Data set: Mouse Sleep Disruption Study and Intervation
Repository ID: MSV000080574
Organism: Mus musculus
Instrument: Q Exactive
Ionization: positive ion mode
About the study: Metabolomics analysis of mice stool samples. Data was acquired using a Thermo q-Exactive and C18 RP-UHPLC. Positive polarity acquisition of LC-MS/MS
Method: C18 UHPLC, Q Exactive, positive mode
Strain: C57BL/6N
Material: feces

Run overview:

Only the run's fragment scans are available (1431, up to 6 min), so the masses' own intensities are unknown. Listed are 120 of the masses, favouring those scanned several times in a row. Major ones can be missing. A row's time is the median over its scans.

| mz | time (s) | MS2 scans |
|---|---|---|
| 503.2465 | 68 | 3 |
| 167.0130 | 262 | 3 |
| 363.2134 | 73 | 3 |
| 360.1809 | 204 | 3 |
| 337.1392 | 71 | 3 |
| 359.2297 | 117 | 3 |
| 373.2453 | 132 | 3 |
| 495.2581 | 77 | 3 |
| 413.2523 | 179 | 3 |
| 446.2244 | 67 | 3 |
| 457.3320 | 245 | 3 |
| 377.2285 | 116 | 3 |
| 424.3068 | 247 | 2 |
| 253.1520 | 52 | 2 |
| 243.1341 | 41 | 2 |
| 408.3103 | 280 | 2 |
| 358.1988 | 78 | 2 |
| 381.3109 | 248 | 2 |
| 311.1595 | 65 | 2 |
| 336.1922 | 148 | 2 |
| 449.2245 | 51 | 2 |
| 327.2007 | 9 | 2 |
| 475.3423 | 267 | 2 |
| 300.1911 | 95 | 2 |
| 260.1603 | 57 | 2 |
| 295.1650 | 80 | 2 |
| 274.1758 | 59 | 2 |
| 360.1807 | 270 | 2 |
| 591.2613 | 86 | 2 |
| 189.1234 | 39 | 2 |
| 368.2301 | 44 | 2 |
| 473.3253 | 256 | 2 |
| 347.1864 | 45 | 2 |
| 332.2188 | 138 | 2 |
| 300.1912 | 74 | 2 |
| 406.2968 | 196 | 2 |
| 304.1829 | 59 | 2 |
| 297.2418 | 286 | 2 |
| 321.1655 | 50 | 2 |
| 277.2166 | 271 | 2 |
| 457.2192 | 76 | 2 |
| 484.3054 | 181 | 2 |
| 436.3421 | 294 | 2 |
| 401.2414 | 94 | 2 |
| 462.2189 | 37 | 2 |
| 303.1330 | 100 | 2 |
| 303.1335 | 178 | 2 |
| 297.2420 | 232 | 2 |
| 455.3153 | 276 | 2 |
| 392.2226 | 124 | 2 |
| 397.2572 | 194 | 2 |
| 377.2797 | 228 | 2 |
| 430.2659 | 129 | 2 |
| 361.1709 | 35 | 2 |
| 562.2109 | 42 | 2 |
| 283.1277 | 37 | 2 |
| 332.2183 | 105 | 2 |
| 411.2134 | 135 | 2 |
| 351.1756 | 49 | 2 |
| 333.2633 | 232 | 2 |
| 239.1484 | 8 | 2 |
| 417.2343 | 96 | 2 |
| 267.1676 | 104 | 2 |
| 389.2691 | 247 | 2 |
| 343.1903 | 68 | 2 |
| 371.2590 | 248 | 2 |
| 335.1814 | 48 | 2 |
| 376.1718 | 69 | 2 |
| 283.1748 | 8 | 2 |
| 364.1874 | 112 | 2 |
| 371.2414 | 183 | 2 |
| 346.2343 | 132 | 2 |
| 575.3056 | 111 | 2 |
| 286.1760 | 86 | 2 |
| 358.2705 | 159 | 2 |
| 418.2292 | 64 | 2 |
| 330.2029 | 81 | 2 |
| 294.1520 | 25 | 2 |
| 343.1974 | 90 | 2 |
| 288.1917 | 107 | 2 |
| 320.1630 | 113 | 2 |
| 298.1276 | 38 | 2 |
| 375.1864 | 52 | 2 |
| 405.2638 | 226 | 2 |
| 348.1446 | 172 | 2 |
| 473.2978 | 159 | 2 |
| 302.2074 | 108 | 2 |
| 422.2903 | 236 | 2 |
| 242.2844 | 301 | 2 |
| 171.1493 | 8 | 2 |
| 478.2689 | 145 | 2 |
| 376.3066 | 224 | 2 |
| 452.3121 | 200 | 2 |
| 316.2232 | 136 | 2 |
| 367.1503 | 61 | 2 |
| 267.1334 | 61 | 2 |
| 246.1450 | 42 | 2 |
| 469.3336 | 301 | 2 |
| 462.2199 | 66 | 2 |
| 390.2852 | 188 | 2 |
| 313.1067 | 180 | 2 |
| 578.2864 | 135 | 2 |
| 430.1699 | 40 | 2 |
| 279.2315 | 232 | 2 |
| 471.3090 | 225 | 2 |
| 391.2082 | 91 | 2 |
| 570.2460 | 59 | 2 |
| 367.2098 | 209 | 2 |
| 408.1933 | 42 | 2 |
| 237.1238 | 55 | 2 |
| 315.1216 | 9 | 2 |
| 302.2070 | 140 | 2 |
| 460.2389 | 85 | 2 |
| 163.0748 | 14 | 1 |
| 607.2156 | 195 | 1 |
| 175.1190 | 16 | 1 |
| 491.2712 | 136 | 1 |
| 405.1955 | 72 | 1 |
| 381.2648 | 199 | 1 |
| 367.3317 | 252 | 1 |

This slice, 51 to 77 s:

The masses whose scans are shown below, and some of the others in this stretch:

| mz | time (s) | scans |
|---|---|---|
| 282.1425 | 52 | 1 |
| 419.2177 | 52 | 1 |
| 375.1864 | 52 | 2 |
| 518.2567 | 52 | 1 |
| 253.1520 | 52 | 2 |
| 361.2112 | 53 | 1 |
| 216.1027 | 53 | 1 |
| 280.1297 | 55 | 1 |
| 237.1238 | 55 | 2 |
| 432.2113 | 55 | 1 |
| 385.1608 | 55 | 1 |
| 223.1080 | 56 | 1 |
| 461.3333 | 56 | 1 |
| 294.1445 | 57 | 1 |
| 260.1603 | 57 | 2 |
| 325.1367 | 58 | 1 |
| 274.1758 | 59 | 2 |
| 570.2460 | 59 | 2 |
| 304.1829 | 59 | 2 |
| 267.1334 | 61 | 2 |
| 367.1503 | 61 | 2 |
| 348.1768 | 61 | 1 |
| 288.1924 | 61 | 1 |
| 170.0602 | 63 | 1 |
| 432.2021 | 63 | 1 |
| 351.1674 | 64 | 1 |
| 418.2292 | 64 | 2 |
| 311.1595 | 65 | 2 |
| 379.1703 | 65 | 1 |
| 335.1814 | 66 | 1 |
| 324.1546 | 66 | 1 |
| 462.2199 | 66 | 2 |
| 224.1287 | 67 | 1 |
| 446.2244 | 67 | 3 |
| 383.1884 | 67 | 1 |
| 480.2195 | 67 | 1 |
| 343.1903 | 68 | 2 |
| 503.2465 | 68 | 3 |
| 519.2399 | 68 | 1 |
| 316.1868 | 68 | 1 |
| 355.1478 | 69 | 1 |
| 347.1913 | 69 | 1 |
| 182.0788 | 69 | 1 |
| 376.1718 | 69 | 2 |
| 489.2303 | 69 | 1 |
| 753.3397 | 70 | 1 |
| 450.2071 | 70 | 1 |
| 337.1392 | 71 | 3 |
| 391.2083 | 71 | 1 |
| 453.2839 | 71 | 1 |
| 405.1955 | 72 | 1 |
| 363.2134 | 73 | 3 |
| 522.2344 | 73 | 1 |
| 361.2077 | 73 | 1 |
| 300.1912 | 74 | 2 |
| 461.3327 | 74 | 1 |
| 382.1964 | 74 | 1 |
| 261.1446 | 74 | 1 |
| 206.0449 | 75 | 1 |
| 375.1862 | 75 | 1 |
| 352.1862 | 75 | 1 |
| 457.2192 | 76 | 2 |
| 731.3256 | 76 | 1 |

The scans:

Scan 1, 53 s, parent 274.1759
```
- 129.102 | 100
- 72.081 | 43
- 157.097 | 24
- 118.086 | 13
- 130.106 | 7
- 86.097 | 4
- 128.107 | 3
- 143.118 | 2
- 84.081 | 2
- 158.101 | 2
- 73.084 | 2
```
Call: C12H24N3O4+; most likely C12H23N3O4 as [M+H]+. No structure assigned.
Peak assignments:
- 72.081: C4H10N+
- 86.097: C5H12N+
- 118.086: C5H12NO2+
- 129.102: C6H13N2O+
- 157.097: C7H13N2O2+
Ranked candidates for C12H23N3O4 [M+H]+:
- Gly-Val-Val, CC(C)C(NC(=O)C(NC(=O)CN)C(C)C)C(=O)O 45%
- Val-Gly-Val, CC(C)C(N)C(=O)NCC(=O)NC(C(=O)O)C(C)C 5%
- other 50%

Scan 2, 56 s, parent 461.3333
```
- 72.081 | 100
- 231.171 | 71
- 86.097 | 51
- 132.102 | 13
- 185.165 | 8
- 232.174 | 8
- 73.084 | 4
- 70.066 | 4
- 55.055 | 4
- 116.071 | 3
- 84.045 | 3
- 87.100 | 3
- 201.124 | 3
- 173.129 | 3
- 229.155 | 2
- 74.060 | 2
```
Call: Ion formula C22H45N4O6+; adduct and structure open.
Peak assignments:
- 70.066: C4H8N+
- 72.081: C4H10N+
- 86.097: C5H12N+
- 132.102: C6H14NO2+
- 185.165: C10H21N2O+
- 231.171: C11H23N2O3+

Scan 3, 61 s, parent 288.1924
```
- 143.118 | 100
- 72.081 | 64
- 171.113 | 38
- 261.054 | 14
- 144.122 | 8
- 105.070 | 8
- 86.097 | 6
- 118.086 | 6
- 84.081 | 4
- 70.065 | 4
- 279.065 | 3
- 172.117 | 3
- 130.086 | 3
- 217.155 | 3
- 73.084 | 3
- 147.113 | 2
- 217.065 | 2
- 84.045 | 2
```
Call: C13H26N3O4+; most likely C13H25N3O4 as [M+H]+. No structure assigned.
Peak assignments:
- 70.065: C4H8N+
- 72.081: C4H10N+
- 84.081: C5H10N+
- 86.097: C5H12N+
- 105.070: C8H9+
- 118.086: C5H12NO2+
- 143.118: C7H15N2O+
- 171.113: C8H15N2O2+
Ranked candidates for C13H25N3O4 [M+H]+:
- Ala-Val-Val, CC(N)C(=O)NC(C(=O)NC(C(=O)O)C(C)C)C(C)C 35%
- Val-Ala-Val, CC(NC(=O)C(N)C(C)C)C(=O)NC(C(=O)O)C(C)C 4%
- other 61%

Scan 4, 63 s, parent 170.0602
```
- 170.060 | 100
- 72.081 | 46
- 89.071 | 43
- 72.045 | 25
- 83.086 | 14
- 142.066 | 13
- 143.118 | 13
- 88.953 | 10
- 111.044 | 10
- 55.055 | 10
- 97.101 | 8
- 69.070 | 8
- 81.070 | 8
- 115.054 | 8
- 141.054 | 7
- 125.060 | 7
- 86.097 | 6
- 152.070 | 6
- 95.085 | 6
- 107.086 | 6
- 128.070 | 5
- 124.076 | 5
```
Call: Tentative composition C11H8NO+. Another ion of the same compound would help confirm this.

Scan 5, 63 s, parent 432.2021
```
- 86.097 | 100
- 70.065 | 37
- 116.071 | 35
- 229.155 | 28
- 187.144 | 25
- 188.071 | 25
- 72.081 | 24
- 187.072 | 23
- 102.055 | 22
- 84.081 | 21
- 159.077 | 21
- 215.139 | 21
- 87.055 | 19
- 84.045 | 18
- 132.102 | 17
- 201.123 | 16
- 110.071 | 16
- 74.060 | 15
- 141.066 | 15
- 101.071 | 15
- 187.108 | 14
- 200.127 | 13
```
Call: Fragments with one fitting formula: 141.066 C6H9N2O2+, 116.071 C5H10NO2+, 102.055 C4H8NO2+, 101.071 C4H9N2O+, 87.055 C3H7N2O+, 86.097 C5H12N+, 84.081 C5H10N+, 84.045 C4H6NO+, 74.060 C3H8NO+, 72.081 C4H10N+, 70.065 C4H8N+.

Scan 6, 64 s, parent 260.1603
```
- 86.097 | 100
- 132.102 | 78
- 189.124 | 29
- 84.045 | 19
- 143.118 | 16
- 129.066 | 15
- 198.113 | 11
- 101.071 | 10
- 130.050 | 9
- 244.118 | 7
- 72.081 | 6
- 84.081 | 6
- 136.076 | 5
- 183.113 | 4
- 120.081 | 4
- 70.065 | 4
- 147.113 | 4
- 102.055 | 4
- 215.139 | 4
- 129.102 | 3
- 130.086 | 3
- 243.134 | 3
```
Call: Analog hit: Gly-Ile | CCC(C)C(NC(=O)CN)C(=O)O | [M+H]+ | delta +71.0371 | +C3H5NO. That gives C11H21N3O4 ([M+H]+). Most simply an alanine-size residue added, position undetermined. The link is tentative.
Peak assignments:
- 70.065: C4H8N+
- 72.081: C4H10N+
- 84.045: C4H6NO+
- 84.081: C5H10N+
- 86.097: C5H12N+
- 102.055: C4H8NO2+
- 129.102: C6H13N2O+
- 130.050: C5H8NO3+
- 130.086: C6H12NO2+
- 132.102: C6H14NO2+
- 143.118: C7H15N2O+
- 147.113: C6H15N2O2+
- 189.124: C8H17N2O3+ (loss of C3H5NO)
- 215.139: C10H19N2O3+ (loss of CH3NO)
- 243.134: C11H19N2O4+ (loss of NH3)

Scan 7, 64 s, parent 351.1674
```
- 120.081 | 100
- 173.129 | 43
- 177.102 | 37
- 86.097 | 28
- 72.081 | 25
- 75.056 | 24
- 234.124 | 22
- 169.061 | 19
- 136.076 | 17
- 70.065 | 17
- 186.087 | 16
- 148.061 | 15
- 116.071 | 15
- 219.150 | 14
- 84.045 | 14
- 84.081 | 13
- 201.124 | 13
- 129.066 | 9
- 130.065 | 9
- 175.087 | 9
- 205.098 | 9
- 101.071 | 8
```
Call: [M+H]+ of C16H22N4O5; a weak lead is Gly-Gln-Phe, NCC(=O)NC(CCC(N)=O)C(=O)NC(Cc1ccccc1)C(=O)O or something close to it.
Peak assignments:
- 70.065: C4H8N+
- 72.081: C4H10N+
- 75.056: C2H7N2O+
- 84.045: C4H6NO+
- 84.081: C5H10N+
- 86.097: C5H12N+
- 101.071: C4H9N2O+
- 116.071: C5H10NO2+
- 129.066: C5H9N2O2+
- 130.065: C9H8N+
- 136.076: C8H10NO+
- 148.061: C5H10NO4+
- 169.061: C7H9N2O3+
- 173.129: C8H17N2O2+
- 175.087: C10H11N2O+
- 177.102: C10H13N2O+
- 186.087: C7H12N3O3+
- 201.124: C9H17N2O3+
- 205.098: C11H13N2O2+
- 219.150: C13H19N2O+
- 234.124: C12H16N3O2+
Ranked candidates for C16H22N4O5 [M+H]+:
- Gly-Gln-Phe, NCC(=O)NC(CCC(N)=O)C(=O)NC(Cc1ccccc1)C(=O)O 41%
- Gly-Phe-Gln, NCC(=O)NC(Cc1ccccc1)C(=O)NC(CCC(N)=O)C(=O)O 4%
- other 55%

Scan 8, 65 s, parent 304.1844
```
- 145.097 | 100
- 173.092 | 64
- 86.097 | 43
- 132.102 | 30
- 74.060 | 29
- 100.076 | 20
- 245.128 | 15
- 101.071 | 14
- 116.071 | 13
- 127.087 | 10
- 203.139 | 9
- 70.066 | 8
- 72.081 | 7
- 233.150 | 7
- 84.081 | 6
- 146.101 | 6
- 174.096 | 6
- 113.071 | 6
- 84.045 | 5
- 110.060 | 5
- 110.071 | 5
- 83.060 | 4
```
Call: C13H26N3O5+; most likely C13H25N3O5 as [M+H]+. No structure assigned.
Peak assignments:
- 70.066: C4H8N+
- 72.081: C4H10N+
- 74.060: C3H8NO+
- 83.060: C4H7N2+
- 84.045: C4H6NO+
- 84.081: C5H10N+
- 86.097: C5H12N+
- 100.076: C5H10NO+
- 101.071: C4H9N2O+
- 110.060: C6H8NO+
- 110.071: C5H8N3+
- 113.071: C5H9N2O+
- 116.071: C5H10NO2+
- 127.087: C6H11N2O+
- 132.102: C6H14NO2+
- 145.097: C6H13N2O2+
- 173.092: C7H13N2O3+
- 203.139: C9H19N2O3+
- 233.150: C10H21N2O4+ (loss of C3H5NO)
Ranked candidates for C13H25N3O5 [M+H]+:
- Ala-Thr-Leu, CC(C)CC(NC(=O)C(NC(=O)C(C)N)C(C)O)C(=O)O 11%
- Thr-Ala-Leu, CC(C)CC(NC(=O)C(C)NC(=O)C(N)C(C)O)C(=O)O 6%
- Ala-Thr-Ile, CCC(C)C(NC(=O)C(NC(=O)C(C)N)C(C)O)C(=O)O 4%
- other 79%

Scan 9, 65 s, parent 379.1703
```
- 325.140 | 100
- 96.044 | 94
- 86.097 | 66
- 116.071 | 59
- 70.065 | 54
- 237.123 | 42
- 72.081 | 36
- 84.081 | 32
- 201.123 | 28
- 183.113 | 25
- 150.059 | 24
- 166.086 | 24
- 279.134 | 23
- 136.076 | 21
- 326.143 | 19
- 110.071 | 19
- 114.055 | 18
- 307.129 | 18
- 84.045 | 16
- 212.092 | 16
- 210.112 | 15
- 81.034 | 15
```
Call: Tentative formulas, best first: C15H27N2O9+, score 0.25. Mass differences fit 3 H2O to 325.140. Fragments with one fitting formula: 116.071 C5H10NO2+, 114.055 C5H8NO2+, 86.097 C5H12N+, 84.081 C5H10N+, 84.045 C4H6NO+, 72.081 C4H10N+, 70.065 C4H8N+.

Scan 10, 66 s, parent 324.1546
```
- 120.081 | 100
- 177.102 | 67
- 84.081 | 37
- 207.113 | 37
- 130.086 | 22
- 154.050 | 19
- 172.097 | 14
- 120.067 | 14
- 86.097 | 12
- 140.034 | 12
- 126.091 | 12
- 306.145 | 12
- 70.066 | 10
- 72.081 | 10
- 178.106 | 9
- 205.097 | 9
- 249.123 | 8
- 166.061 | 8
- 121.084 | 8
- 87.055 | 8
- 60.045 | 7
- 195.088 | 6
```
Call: C15H22N3O5+; most likely C15H21N3O5 as [M+H]+. No structure assigned.
Peak assignments:
- 60.045: C2H6NO+
- 70.066: C4H8N+
- 72.081: C4H10N+
- 84.081: C5H10N+
- 86.097: C5H12N+
- 87.055: C3H7N2O+
- 126.091: C7H12NO+
- 130.086: C6H12NO2+
- 140.034: C6H6NO3+
- 154.050: C7H8NO3+
- 166.061: C7H8N3O2+
- 172.097: C8H14NO3+
- 177.102: C10H13N2O+
- 205.097: C11H13N2O2+
- 207.113: C11H15N2O2+
- 249.123: C13H17N2O3+ (loss of C2H5NO2)
- 306.145: C15H20N3O4+ (loss of H2O)
Ranked candidates for C15H21N3O5 [M+H]+:
- Gly-Phe-Thr, CC(O)C(NC(=O)C(Cc1ccccc1)NC(=O)CN)C(=O)O 25%
- Phe-Gly-Thr, CC(O)C(NC(=O)CNC(=O)C(N)Cc1ccccc1)C(=O)O 3%
- other 72%

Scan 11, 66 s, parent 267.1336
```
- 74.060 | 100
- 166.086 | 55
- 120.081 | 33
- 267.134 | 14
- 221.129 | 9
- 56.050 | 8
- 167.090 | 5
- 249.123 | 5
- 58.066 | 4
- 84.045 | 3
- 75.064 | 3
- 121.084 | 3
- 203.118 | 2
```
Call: Level 2: H-Thr-Phe-OH | C13H18N2O4 | [M+H]+ | CC(O)C(N)C(=O)NC(Cc1ccccc1)C(=O)O.
Peak assignments:
- 56.050: C3H6N+
- 58.066: C3H8N+
- 74.060: C3H8NO+
- 84.045: C4H6NO+
- 166.086: C9H12NO2+
- 203.118: C12H15N2O+ (loss of CH2O2 + H2O)
- 221.129: C12H17N2O2+ (loss of CH2O2)
- 249.123: C13H17N2O3+ (loss of H2O)
- 267.134: precursor

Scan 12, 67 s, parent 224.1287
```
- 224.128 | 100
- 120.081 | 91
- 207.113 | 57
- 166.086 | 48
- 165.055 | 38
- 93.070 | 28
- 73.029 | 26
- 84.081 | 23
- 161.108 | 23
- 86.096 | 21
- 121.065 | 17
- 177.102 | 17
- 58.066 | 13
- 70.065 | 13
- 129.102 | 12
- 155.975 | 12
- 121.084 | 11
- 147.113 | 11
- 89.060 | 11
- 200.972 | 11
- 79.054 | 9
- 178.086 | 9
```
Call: Ion formula C12H18NO3+; adduct and structure open. A better scan would help confirm this.
Peak assignments:
- 58.066: C3H8N+
- 70.065: C4H8N+
- 73.029: C3H5O2+
- 79.054: C6H7+
- 84.081: C5H10N+
- 86.096: C5H12N+
- 93.070: C7H9+
- 121.065: C8H9O+
- 165.055: C9H9O3+ (loss of C3H9N)
- 166.086: C9H12NO2+ (loss of C3H6O)
- 178.086: C10H12NO2+ (loss of C2H6O)
- 224.128: precursor

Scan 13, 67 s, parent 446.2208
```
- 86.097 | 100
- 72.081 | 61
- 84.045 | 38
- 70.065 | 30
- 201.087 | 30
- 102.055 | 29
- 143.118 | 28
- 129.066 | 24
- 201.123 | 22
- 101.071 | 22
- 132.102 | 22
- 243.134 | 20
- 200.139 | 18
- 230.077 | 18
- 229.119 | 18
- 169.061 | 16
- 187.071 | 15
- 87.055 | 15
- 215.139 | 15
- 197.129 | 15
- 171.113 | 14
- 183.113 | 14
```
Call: C18H32N5O8+; most likely C18H31N5O8 as [M+H]+. No structure assigned.
Peak assignments:
- 70.065: C4H8N+
- 72.081: C4H10N+
- 84.045: C4H6NO+
- 86.097: C5H12N+
- 87.055: C3H7N2O+
- 101.071: C4H9N2O+
- 102.055: C4H8NO2+
- 129.066: C5H9N2O2+
- 132.102: C6H14NO2+
- 143.118: C7H15N2O+
- 169.061: C7H9N2O3+
- 171.113: C8H15N2O2+
- 183.113: C9H15N2O2+
- 187.071: C7H11N2O4+
- 197.129: C10H17N2O2+
- 200.139: C9H18N3O2+
- 201.087: C8H13N2O4+
- 201.123: C9H17N2O3+
- 215.139: C10H19N2O3+
- 229.119: C10H17N2O4+
- 230.077: C8H12N3O5+
- 243.134: C11H19N2O4+

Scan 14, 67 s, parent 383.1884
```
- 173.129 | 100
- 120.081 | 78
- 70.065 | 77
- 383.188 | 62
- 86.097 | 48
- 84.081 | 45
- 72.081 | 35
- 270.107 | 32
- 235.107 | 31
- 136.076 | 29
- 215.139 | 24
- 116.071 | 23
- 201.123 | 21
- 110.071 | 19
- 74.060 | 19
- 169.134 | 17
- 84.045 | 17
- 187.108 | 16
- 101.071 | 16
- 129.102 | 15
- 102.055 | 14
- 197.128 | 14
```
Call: Tentative composition C15H28N4NaO6+. Another ion of the same compound would help confirm this.
Peak assignments:
- 70.065: C4H8N+
- 72.081: C4H10N+
- 74.060: C3H8NO+
- 84.045: C4H6NO+
- 84.081: C5H10N+
- 86.097: C5H12N+
- 101.071: C4H9N2O+
- 102.055: C4H8NO2+
- 110.071: C5H8N3+
- 116.071: C5H10NO2+
- 129.102: C6H13N2O+
- 136.076: C8H10NO+
- 169.134: C9H17N2O+
- 173.129: C8H17N2O2+
- 197.128: C10H17N2O2+
- 201.123: C9H17N2O3+
- 215.139: C10H19N2O3+
- 270.107: C9H17N3NaO5+
- 383.188: precursor

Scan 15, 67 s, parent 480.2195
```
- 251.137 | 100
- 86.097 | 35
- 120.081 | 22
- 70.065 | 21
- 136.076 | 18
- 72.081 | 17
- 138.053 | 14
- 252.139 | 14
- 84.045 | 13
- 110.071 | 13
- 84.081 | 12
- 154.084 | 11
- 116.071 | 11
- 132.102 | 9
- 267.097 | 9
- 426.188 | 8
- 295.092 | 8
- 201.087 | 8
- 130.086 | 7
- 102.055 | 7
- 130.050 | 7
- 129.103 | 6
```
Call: Fragments with one fitting formula: 130.050 C5H8NO3+, 129.103 C6H13N2O+, 116.071 C5H10NO2+, 102.055 C4H8NO2+, 86.097 C5H12N+, 84.081 C5H10N+, 84.045 C4H6NO+, 72.081 C4H10N+, 70.065 C4H8N+.

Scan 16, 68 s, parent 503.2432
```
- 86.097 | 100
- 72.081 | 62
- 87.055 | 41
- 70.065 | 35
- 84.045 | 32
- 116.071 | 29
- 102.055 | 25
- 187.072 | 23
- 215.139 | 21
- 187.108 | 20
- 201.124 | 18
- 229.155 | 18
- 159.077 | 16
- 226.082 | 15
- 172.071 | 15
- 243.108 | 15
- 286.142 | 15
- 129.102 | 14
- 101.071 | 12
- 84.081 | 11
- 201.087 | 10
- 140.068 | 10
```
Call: Fragments with one fitting formula: 116.071 C5H10NO2+, 102.055 C4H8NO2+, 101.071 C4H9N2O+, 87.055 C3H7N2O+, 86.097 C5H12N+, 84.081 C5H10N+, 84.045 C4H6NO+, 72.081 C4H10N+, 70.065 C4H8N+.

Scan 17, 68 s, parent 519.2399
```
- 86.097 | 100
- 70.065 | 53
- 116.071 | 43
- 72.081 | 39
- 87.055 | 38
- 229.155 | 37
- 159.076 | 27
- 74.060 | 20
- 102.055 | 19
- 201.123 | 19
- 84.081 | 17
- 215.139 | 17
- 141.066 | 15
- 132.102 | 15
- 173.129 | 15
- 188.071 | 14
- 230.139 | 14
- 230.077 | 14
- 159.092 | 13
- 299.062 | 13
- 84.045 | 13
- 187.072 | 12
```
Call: Tentative formulas, best first: C19H39N2O14+, score 0.26. Fragments with one fitting formula: 159.076 C6H11N2O3+, 116.071 C5H10NO2+, 102.055 C4H8NO2+, 87.055 C3H7N2O+, 86.097 C5H12N+, 84.081 C5H10N+, 84.045 C4H6NO+, 74.060 C3H8NO+, 72.081 C4H10N+, 70.065 C4H8N+.

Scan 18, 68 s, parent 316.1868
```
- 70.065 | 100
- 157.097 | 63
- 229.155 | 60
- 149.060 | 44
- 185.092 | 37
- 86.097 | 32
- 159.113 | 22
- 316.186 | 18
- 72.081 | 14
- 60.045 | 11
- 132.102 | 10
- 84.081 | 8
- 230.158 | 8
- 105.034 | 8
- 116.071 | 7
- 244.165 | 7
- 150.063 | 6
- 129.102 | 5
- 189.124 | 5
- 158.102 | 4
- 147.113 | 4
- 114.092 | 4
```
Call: [M+H]+ of C14H25N3O5; a weak lead is Ser-Pro-Ile, CCC(C)C(NC(=O)C1CCCN1C(=O)C(N)CO)C(=O)O or something close to it.
Peak assignments:
- 60.045: C2H6NO+
- 70.065: C4H8N+
- 72.081: C4H10N+
- 84.081: C5H10N+
- 86.097: C5H12N+
- 105.034: C7H5O+
- 116.071: C5H10NO2+
- 129.102: C6H13N2O+
- 132.102: C6H14NO2+
- 149.060: C9H9O2+
- 157.097: C7H13N2O2+
- 159.113: C7H15N2O2+
- 185.092: C8H13N2O3+
- 189.124: C8H17N2O3+
- 229.155: C11H21N2O3+ (loss of C3H5NO2)
- 244.165: C11H22N3O3+ (loss of C3H4O2)
- 316.186: precursor

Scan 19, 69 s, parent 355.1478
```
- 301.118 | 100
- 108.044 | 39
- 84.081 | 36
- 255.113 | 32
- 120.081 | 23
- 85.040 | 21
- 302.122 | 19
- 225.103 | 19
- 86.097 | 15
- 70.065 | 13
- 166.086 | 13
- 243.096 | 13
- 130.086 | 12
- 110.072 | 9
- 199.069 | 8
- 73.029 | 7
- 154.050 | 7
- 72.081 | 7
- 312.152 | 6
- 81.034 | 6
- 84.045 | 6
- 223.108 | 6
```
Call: Mass differences fit 3 H2O to 301.118. Fragments with one fitting formula: 86.097 C5H12N+, 85.040 C3H5N2O+, 84.081 C5H10N+, 84.045 C4H6NO+, 73.029 C3H5O2+, 72.081 C4H10N+, 70.065 C4H8N+.

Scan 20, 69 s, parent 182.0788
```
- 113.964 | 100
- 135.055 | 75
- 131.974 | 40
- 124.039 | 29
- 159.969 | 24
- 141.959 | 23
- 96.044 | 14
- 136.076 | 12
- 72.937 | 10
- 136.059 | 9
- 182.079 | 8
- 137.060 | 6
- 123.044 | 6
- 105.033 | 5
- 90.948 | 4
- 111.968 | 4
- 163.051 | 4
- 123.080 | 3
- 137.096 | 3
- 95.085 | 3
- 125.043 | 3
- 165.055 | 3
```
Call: Ion formula C7H13NNaO3+; adduct and structure open. Another ion of the same compound would help confirm this. Some main peaks are unassigned, so the spectrum may be mixed.

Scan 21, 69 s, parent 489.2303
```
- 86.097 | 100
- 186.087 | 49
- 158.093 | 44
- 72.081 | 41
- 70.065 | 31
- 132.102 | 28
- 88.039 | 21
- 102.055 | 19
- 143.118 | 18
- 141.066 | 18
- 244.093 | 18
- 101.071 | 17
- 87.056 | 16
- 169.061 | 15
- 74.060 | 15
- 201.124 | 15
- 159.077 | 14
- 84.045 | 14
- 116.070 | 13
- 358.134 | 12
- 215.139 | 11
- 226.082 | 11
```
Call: [M+H]+ of C19H32N6O9; a weak lead is CCC(C)C(NC(=O)C(CC(N)=O)NC(=O)C(CCC(=O)O)NC(=O)C(N)CC(N)=O)C(=O)O or something close to it. A better scan would help confirm this.
Peak assignments:
- 70.065: C4H8N+
- 72.081: C4H10N+
- 74.060: C3H8NO+
- 84.045: C4H6NO+
- 86.097: C5H12N+
- 87.056: C3H7N2O+
- 88.039: C3H6NO2+
- 101.071: C4H9N2O+
- 102.055: C4H8NO2+
- 116.070: C5H10NO2+
- 132.102: C6H14NO2+
- 141.066: C6H9N2O2+
- 143.118: C7H15N2O+
- 158.093: C6H12N3O2+
- 159.077: C6H11N2O3+
- 169.061: C7H9N2O3+
- 186.087: C7H12N3O3+
- 201.124: C9H17N2O3+
- 215.139: C10H19N2O3+
- 226.082: C9H12N3O4+
- 244.093: C9H14N3O5+
- 358.134: C13H20N5O7+
Ranked candidates for C19H32N6O9 [M+H]+:
- CCC(C)C(NC(=O)C(CC(N)=O)NC(=O)C(CCC(=O)O)NC(=O)C(N)CC(N)=O)C(=O)O 17%
- CC(C)CC(NC(=O)C(CC(N)=O)NC(=O)C(CCC(=O)O)NC(=O)C(N)CC(N)=O)C(=O)O (in silico) 5%
- other 78%

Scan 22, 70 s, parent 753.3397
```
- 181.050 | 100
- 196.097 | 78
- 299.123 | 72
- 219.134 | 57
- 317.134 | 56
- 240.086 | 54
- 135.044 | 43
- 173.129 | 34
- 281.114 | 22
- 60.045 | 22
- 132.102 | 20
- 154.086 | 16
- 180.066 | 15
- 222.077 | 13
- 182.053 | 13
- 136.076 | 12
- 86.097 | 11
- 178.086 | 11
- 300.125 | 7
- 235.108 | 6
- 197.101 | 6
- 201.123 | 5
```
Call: Fragments with one fitting formula: 86.097 C5H12N+, 60.045 C2H6NO+.

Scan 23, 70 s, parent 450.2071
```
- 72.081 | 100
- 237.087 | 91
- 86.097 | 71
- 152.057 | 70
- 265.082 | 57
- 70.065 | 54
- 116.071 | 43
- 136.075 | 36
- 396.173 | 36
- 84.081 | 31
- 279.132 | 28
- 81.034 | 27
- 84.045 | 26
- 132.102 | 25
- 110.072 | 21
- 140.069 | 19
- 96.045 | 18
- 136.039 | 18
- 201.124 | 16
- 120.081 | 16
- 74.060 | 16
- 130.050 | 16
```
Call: Fragments with one fitting formula: 130.050 C5H8NO3+, 116.071 C5H10NO2+, 86.097 C5H12N+, 84.081 C5H10N+, 84.045 C4H6NO+, 74.060 C3H8NO+, 72.081 C4H10N+, 70.065 C4H8N+.

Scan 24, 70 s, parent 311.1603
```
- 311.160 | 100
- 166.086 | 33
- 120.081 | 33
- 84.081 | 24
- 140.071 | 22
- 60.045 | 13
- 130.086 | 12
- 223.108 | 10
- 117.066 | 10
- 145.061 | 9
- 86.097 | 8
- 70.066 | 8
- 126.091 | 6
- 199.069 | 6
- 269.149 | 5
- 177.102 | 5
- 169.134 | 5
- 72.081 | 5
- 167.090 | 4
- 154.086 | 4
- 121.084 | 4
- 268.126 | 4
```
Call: C15H23N2O5+; most likely C15H22N2O5 as [M+H]+. No structure assigned.
Peak assignments:
- 60.045: C2H6NO+
- 70.066: C4H8N+
- 72.081: C4H10N+
- 84.081: C5H10N+
- 86.097: C5H12N+
- 117.066: C4H9N2O2+
- 126.091: C7H12NO+
- 130.086: C6H12NO2+
- 140.071: C7H10NO2+
- 145.061: C5H9N2O3+
- 154.086: C8H12NO2+
- 166.086: C9H12NO2+
- 169.134: C9H17N2O+
- 177.102: C10H13N2O+
- 223.108: C11H15N2O3+ (loss of C4H8O2)
- 269.149: C13H21N2O4+ (loss of C2H2O)
- 311.160: precursor

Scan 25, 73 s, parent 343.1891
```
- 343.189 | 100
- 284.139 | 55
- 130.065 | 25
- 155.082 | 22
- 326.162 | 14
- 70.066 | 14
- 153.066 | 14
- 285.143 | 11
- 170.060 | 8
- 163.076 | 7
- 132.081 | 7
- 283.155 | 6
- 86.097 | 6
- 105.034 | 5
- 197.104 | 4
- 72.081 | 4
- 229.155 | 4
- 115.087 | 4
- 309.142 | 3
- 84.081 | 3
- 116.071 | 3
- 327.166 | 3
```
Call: [M+H]+ of C17H22N6O2; a weak lead is NC(N)=NCCCC1NC(=O)C(Cc2c[nH]c3ccccc23)NC1=O or something close to it.
Peak assignments:
- 70.066: C4H8N+
- 72.081: C4H10N+
- 84.081: C5H10N+
- 86.097: C5H12N+
- 105.034: C7H5O+
- 115.087: C5H11N2O+
- 116.071: C5H10NO2+
- 130.065: C9H8N+
- 132.081: C9H10N+
- 153.066: C7H9N2O2+
- 155.082: C7H11N2O2+
- 163.076: C10H11O2+
- 170.060: C11H8NO+
- 197.104: C8H13N4O2+
- 283.155: C16H19N4O+ (loss of CH4N2O)
- 284.139: C16H18N3O2+ (loss of CH5N3)
- 326.162: C17H20N5O2+ (loss of NH3)
- 343.189: precursor

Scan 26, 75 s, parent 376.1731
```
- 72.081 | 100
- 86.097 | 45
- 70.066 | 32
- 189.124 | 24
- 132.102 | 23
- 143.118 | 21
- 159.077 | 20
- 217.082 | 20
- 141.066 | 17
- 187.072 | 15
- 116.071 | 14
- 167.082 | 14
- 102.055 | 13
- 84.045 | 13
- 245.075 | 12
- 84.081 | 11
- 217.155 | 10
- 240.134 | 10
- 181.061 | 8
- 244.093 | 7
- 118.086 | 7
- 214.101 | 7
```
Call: C15H26N3O8+; most likely C15H25N3O8 as [M+H]+. No structure assigned.
Peak assignments:
- 70.066: C4H8N+
- 72.081: C4H10N+
- 84.045: C4H6NO+
- 84.081: C5H10N+
- 86.097: C5H12N+
- 102.055: C4H8NO2+
- 116.071: C5H10NO2+
- 118.086: C5H12NO2+
- 132.102: C6H14NO2+
- 141.066: C6H9N2O2+
- 143.118: C7H15N2O+
- 159.077: C6H11N2O3+
- 167.082: C8H11N2O2+
- 181.061: C8H9N2O3+
- 187.072: C7H11N2O4+
- 189.124: C8H17N2O3+
- 217.082: C8H13N2O5+
- 217.155: C10H21N2O3+
- 240.134: C11H18N3O3+
- 244.093: C9H14N3O5+

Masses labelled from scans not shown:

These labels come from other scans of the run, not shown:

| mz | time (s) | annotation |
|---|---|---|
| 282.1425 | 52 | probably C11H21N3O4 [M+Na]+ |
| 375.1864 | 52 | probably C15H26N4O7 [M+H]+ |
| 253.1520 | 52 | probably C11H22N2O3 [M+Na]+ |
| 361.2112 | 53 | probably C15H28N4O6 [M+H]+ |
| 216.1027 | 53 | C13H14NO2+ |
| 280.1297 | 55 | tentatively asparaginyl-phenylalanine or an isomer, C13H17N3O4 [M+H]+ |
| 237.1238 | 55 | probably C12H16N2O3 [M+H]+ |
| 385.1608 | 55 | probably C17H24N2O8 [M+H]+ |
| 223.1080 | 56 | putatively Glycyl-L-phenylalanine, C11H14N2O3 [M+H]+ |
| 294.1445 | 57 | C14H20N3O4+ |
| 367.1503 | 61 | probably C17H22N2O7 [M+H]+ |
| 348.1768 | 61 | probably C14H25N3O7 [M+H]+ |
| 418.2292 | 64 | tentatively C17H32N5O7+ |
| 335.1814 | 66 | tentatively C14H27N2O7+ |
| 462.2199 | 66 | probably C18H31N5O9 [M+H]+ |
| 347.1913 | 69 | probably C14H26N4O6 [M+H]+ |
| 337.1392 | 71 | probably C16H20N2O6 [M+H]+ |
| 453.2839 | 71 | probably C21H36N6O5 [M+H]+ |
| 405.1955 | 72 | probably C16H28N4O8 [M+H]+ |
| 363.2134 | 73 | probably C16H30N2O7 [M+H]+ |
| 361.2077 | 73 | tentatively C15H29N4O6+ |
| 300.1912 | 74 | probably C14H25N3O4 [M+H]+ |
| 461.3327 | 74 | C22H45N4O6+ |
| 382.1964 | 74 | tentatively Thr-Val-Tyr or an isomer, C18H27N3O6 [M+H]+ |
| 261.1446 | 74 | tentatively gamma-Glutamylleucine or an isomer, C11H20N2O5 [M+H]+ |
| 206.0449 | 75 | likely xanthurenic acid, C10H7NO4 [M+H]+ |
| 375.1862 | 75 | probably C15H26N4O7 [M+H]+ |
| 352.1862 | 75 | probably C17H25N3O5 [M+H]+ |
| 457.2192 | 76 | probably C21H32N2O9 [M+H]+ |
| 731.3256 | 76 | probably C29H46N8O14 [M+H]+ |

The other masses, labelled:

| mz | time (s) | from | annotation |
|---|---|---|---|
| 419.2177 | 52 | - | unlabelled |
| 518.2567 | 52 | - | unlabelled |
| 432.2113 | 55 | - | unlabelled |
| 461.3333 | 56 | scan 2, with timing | probably [2M+H]+ of the molecule that gives 253.1520 (C11H22N2O3) |
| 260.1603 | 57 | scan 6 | probably C11H21N3O4 [M+H]+ |
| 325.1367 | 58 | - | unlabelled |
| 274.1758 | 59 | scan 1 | probably C12H23N3O4 [M+H]+ |
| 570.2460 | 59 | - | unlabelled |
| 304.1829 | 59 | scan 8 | probably C13H25N3O5 [M+H]+ |
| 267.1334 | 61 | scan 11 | putatively H-Thr-Phe-OH, C13H18N2O4 [M+H]+ |
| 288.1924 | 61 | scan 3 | probably C13H25N3O4 [M+H]+ |
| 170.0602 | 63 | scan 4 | tentatively C11H8NO+ |
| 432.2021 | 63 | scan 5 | unlabelled |
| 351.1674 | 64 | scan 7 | tentatively Gly-Gln-Phe or an isomer, C16H22N4O5 [M+H]+ |
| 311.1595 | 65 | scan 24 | probably C15H22N2O5 [M+H]+ |
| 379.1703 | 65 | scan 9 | unlabelled |
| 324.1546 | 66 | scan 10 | probably C15H21N3O5 [M+H]+ |
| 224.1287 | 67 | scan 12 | probably C12H18NO3+ |
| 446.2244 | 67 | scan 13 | probably C18H31N5O8 [M+H]+ |
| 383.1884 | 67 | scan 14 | tentatively C15H28N4NaO6+ |
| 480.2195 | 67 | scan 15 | unlabelled |
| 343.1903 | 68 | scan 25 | tentatively NC(N)=NCCCC1NC(=O)C(Cc2c[nH]c3ccccc23)NC1=O or an isomer, C17H22N6O2 [M+H]+ |
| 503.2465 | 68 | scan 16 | unlabelled |
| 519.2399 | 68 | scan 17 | unlabelled |
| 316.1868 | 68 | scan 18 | tentatively Ser-Pro-Ile or an isomer, C14H25N3O5 [M+H]+ |
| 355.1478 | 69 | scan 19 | unlabelled |
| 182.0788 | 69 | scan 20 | probably C7H13NNaO3+ (the spectrum may be mixed) |
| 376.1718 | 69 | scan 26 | probably C15H25N3O8 [M+H]+ |
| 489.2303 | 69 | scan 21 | tentatively CCC(C)C(NC(=O)C(CC(N)=O)NC(=O)C(CCC(=O)O)NC(=O)C(N)CC(N)=O)C(=O)O or an isomer, C19H32N6O9 [M+H]+ |
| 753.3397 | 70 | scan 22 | unlabelled |
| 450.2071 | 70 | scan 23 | unlabelled |
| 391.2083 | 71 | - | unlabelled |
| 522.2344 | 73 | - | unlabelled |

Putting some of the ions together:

- At 52 s, 2 masses probably come from one molecule, C11H22N2O3: 253.1520 [M+Na]+ and 461.3333 [2M+H]+.